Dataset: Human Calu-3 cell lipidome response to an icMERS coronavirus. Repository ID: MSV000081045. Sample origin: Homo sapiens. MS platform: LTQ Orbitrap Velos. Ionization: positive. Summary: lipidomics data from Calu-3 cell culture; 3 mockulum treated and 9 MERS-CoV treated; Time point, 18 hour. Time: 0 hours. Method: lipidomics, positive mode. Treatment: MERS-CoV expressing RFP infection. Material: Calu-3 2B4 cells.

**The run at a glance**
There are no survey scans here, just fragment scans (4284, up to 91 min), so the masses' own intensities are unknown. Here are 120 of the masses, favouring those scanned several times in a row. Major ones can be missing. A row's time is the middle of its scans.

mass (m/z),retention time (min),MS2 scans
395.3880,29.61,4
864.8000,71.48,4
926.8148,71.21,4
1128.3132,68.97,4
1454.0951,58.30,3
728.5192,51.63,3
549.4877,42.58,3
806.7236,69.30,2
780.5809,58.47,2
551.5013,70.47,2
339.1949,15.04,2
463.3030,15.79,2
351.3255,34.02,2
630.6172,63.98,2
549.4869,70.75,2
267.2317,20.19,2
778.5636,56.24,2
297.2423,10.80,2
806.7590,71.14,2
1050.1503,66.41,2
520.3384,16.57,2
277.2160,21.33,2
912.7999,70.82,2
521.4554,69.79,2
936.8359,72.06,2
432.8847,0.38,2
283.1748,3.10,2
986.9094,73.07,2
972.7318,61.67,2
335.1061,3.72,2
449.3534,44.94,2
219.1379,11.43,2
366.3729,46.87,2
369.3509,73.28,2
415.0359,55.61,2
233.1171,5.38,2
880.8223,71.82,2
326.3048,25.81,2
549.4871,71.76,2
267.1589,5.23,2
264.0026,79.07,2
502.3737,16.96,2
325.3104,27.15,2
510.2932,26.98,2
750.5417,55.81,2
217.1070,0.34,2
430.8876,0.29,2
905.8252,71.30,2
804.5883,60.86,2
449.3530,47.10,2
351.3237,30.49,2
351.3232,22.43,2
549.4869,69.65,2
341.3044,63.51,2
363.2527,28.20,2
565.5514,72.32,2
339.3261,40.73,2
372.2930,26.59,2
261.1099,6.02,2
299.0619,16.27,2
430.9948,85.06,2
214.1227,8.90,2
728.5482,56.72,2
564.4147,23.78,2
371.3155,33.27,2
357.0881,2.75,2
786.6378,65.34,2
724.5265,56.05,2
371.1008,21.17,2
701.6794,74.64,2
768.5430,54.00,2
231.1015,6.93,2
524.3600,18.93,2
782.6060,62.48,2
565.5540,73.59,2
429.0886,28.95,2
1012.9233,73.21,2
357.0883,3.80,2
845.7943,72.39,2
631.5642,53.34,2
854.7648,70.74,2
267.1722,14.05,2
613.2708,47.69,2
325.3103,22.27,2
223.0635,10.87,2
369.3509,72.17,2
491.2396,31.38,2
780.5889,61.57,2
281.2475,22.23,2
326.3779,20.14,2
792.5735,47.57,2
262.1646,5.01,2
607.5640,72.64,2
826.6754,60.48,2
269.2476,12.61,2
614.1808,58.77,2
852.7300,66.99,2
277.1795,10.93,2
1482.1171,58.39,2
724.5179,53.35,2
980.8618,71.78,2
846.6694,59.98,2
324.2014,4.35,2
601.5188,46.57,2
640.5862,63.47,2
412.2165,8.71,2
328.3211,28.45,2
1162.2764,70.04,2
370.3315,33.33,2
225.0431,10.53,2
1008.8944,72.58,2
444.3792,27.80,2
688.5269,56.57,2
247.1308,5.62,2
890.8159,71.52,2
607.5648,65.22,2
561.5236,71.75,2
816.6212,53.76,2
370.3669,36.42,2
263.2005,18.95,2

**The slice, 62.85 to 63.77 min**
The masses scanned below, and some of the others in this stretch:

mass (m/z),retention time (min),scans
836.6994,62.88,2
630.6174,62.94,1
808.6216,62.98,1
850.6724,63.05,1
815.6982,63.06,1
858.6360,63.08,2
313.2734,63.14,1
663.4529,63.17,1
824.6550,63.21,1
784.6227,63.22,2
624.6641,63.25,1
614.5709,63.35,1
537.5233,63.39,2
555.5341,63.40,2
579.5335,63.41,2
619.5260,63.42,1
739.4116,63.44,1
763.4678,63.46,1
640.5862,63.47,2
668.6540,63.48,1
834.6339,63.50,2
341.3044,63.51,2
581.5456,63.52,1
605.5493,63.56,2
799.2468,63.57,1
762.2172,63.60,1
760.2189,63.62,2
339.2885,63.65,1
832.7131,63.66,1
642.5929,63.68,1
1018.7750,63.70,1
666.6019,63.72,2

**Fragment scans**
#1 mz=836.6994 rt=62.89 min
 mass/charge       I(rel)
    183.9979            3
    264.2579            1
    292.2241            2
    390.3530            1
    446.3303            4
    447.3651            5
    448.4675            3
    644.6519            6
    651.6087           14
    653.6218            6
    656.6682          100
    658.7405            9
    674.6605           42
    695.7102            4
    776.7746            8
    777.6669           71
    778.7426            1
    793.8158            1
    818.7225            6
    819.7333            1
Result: Tentatively the lipid HexCer 44:3;O2 (C50H93NO8, [M+H]+). This scan alone may not settle the call.
Fragment ions: 653.6218 C45H81O2+; 656.6682 C45H86NO+; 674.6605 C48H84N+

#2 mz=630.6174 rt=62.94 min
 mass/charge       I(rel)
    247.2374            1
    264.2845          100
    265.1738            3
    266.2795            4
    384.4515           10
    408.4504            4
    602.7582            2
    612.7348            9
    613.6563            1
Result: Ion formula probably C42H80NO2+. This scan alone may not settle the call. Much of the strong signal is not assigned to this ion.

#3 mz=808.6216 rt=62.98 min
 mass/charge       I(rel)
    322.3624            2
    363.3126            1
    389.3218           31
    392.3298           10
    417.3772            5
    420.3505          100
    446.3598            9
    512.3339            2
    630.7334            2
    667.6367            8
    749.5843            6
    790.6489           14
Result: Ion formula probably C47H87NO7P+. This scan alone may not settle the call.
Fragment ions: 389.3218 C29H41+; 667.6367 C46H83O2+; 749.5843 C45H82O6P+ (loss of C2H5NO)

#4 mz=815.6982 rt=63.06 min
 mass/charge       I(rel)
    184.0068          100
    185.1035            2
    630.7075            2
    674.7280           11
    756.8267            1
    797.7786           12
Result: Ion formula probably C47H96N2O6P+. This scan alone may not settle the call.

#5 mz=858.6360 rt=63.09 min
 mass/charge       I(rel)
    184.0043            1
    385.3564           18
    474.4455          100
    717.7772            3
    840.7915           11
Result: Composition C51H89NO7P+; not identified further. This scan alone may not settle the call.

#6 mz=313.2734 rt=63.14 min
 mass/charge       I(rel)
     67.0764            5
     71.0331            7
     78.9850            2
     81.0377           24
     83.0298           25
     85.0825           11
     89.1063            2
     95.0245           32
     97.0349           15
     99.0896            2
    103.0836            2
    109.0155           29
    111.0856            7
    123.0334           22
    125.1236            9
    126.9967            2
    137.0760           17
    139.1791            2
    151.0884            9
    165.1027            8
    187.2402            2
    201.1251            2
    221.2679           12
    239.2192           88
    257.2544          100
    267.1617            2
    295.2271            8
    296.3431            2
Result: Ion formula probably C19H37O3+. This scan alone may not settle the call. Much of the strong signal is not assigned to this ion.

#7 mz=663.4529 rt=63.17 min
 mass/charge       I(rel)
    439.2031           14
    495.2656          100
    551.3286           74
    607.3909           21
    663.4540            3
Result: [M+H]+ of C42H63O4P; probably Tris(2,4-di-tert-butylphenyl)phosphate, CC(C)(C)c1ccc(OP(=O)(Oc2ccc(C(C)(C)C)cc2C(C)(C)C)Oc2ccc(C(C)(C)C)cc2C(C)(C)C)c(C(C)(C)C)c1 or a near isomer. Likely class: Organic phosphoric acids and derivatives.
Structure candidates for C42H63O4P [M+H]+, most likely first: Tris(2,4-di-tert-butylphenyl)phosphate, CC(C)(C)c1ccc(OP(=O)(Oc2ccc(C(C)(C)C)cc2C(C)(C)C)Oc2ccc(C(C)(C)C)cc2C(C)(C)C)c(C(C)(C)C)c1 (40%); tris(3,5-ditert-butylphenyl) phosphate, CC(C)(C)c1cc(OP(=O)(Oc2cc(C(C)(C)C)cc(C(C)(C)C)c2)Oc2cc(C(C)(C)C)cc(C(C)(C)C)c2)cc(C(C)(C)C)c1 (4%); something else (56%)
Fragment ions: 439.2031 C26H32O4P+; 495.2656 C30H40O4P+; 551.3286 C34H48O4P+; 607.3909 C38H56O4P+ (loss of C4H8); 663.4540 C42H64O4P+ precursor

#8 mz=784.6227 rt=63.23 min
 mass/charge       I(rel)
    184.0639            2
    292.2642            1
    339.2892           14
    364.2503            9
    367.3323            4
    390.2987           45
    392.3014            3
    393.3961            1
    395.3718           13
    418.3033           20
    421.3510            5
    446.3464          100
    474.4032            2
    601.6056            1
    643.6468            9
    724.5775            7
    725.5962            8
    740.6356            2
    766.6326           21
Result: Composition C45H87NO7P+; not identified further. This scan alone may not settle the call.

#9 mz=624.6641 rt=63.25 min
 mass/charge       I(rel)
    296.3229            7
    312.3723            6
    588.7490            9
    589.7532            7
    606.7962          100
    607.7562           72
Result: Ion formula probably C41H86NO2+. This scan alone may not settle the call.

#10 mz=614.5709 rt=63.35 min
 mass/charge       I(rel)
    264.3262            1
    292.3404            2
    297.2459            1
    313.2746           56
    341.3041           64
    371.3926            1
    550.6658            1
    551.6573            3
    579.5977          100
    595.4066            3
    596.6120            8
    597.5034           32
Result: Ion formula probably C37H76NO5+. This scan alone may not settle the call.

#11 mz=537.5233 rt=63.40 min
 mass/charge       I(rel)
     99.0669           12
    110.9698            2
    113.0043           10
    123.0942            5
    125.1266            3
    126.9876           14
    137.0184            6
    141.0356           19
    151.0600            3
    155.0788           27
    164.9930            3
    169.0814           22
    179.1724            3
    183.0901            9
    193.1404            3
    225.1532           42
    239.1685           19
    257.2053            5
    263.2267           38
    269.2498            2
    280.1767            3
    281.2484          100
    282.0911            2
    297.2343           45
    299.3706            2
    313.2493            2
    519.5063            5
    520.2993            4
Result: Ion formula probably C35H69O3+. Another ion of the same compound would help confirm this. Much of the strong signal is not assigned to this ion.

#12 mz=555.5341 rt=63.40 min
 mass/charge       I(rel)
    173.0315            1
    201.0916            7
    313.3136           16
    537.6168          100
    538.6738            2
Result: Ion formula probably C35H71O4+. This scan alone may not settle the call. Much of the strong signal is not assigned to this ion.

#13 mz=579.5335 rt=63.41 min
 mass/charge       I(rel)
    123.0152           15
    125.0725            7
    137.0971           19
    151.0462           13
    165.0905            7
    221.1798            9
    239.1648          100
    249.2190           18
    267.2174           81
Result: Composition C37H71O4+; not identified further. This scan alone may not settle the call.

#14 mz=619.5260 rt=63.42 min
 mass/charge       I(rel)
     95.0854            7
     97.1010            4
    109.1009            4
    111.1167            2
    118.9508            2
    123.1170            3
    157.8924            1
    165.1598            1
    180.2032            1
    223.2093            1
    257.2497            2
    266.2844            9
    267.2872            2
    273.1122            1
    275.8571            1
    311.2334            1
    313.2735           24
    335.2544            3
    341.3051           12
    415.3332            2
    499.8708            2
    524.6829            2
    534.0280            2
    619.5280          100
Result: Ion C37H72NaO5+, likely [M+Na]+ of C37H72O5; structure open. Likely class: Glycerolipids.
Fragment ions: 95.0854 C7H11+; 97.1010 C7H13+; 109.1009 C8H13+; 111.1167 C8H15+; 123.1170 C9H15+; 313.2735 C19H37O3+; 335.2544 C19H36NaO3+; 341.3051 C21H41O3+; 619.5280 C37H72NaO5+ precursor

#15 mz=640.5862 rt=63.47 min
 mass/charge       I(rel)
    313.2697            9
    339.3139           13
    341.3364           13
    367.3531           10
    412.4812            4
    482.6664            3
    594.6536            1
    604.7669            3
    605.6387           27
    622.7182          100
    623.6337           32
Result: Likely inorganic or metal-containing ion.

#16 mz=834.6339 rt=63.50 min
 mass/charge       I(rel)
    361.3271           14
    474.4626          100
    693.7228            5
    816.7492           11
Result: Composition C49H89NO7P+; not identified further. This scan alone may not settle the call.

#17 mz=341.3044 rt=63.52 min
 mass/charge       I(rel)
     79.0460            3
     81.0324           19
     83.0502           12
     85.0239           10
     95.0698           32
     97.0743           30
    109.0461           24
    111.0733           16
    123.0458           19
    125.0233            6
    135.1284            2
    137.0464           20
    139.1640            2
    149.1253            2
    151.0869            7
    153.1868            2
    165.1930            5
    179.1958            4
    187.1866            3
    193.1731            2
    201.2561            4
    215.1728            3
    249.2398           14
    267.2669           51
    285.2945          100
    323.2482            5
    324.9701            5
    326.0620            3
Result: Ion formula probably C21H41O3+.

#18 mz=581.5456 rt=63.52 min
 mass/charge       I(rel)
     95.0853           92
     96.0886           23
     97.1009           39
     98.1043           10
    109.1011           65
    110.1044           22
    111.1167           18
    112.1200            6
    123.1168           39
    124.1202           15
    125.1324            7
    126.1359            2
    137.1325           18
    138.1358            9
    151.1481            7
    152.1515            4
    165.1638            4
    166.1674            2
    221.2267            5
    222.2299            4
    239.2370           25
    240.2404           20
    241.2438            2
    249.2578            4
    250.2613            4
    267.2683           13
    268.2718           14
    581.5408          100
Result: Likely inorganic or metal-containing ion. This scan alone may not settle the call.

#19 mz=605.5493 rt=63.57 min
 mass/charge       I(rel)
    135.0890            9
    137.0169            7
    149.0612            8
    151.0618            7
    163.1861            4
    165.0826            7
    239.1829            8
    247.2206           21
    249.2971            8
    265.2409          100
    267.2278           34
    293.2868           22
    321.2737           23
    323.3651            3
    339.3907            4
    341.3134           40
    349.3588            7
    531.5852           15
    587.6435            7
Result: Ion formula probably C39H73O4+. This scan alone may not settle the call.

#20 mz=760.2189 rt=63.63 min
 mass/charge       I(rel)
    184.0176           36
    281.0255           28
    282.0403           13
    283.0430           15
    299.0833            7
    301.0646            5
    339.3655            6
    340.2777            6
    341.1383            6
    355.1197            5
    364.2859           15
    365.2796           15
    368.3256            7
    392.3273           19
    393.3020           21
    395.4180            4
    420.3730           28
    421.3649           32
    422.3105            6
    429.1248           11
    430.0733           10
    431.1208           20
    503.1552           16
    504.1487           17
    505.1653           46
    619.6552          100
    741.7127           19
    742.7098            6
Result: Likely siloxane background ion. This scan alone may not settle the call.

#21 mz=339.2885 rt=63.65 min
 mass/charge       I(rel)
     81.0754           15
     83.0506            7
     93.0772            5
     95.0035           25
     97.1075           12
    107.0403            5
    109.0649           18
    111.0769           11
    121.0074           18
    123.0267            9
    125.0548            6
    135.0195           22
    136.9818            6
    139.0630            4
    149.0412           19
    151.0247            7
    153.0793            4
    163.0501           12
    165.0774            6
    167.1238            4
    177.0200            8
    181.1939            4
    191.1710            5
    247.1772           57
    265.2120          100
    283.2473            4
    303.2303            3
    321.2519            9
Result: Ion formula probably C21H39O3+. This scan alone may not settle the call. Much of the strong signal is not assigned to this ion.

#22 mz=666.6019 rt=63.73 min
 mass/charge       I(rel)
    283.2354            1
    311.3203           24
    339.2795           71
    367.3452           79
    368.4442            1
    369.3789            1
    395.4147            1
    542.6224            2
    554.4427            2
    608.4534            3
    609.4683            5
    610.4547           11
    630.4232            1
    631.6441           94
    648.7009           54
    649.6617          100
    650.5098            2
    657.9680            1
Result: Ion formula probably C41H80NO5+. This scan alone may not settle the call. Much of the strong signal is not assigned to this ion.

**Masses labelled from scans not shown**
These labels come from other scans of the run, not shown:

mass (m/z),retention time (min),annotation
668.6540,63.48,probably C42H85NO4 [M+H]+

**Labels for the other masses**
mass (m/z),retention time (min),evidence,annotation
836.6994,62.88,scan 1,"tentatively HexCer 44:3;O2, C50H93NO8 [M+H]+"
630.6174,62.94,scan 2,tentatively C42H80NO2+ (the spectrum may be mixed)
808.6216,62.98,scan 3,tentatively C47H87NO7P+
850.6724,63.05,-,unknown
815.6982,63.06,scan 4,tentatively C47H96N2O6P+
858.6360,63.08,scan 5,probably C51H89NO7P+
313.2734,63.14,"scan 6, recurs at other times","tentatively C19H37O3+ (the spectrum may be mixed) (perhaps background, or a peak's tail)"
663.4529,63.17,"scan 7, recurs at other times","likely Tris(2,4-di-tert-butylphenyl)phosphate or an isomer, C42H63O4P [M+H]+, usually a lab contaminant (perhaps background, or a peak's tail)"
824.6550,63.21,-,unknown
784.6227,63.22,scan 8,probably C45H87NO7P+
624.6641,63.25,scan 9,tentatively C41H86NO2+
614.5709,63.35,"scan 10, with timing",probably [M+NH4]+ of the molecule that gives 619.5260 (C37H72O5)
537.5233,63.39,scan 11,tentatively C35H69O3+ (the spectrum may be mixed)
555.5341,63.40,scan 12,tentatively C35H71O4+ (the spectrum may be mixed)
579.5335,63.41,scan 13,probably C37H71O4+
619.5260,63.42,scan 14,probably C37H72O5 [M+Na]+
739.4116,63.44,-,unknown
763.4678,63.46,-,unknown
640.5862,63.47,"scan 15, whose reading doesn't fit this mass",unknown
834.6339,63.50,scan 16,probably C49H89NO7P+
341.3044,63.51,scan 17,tentatively C21H41O3+
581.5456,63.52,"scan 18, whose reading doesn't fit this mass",unknown
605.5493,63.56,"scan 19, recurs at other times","tentatively C39H73O4+ (perhaps background, or a peak's tail)"
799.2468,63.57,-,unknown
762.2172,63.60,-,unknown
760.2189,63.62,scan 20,probably a siloxane background ion
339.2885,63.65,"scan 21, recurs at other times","tentatively C21H39O3+ (the spectrum may be mixed) (perhaps background, or a peak's tail)"
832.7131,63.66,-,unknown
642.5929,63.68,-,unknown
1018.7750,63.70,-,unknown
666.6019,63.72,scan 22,tentatively C41H80NO5+ (the spectrum may be mixed)

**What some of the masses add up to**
- At 63.42 min, 2 masses probably come from one molecule, C37H72O5: 619.5260 [M+Na]+ and 614.5709 [M+NH4]+.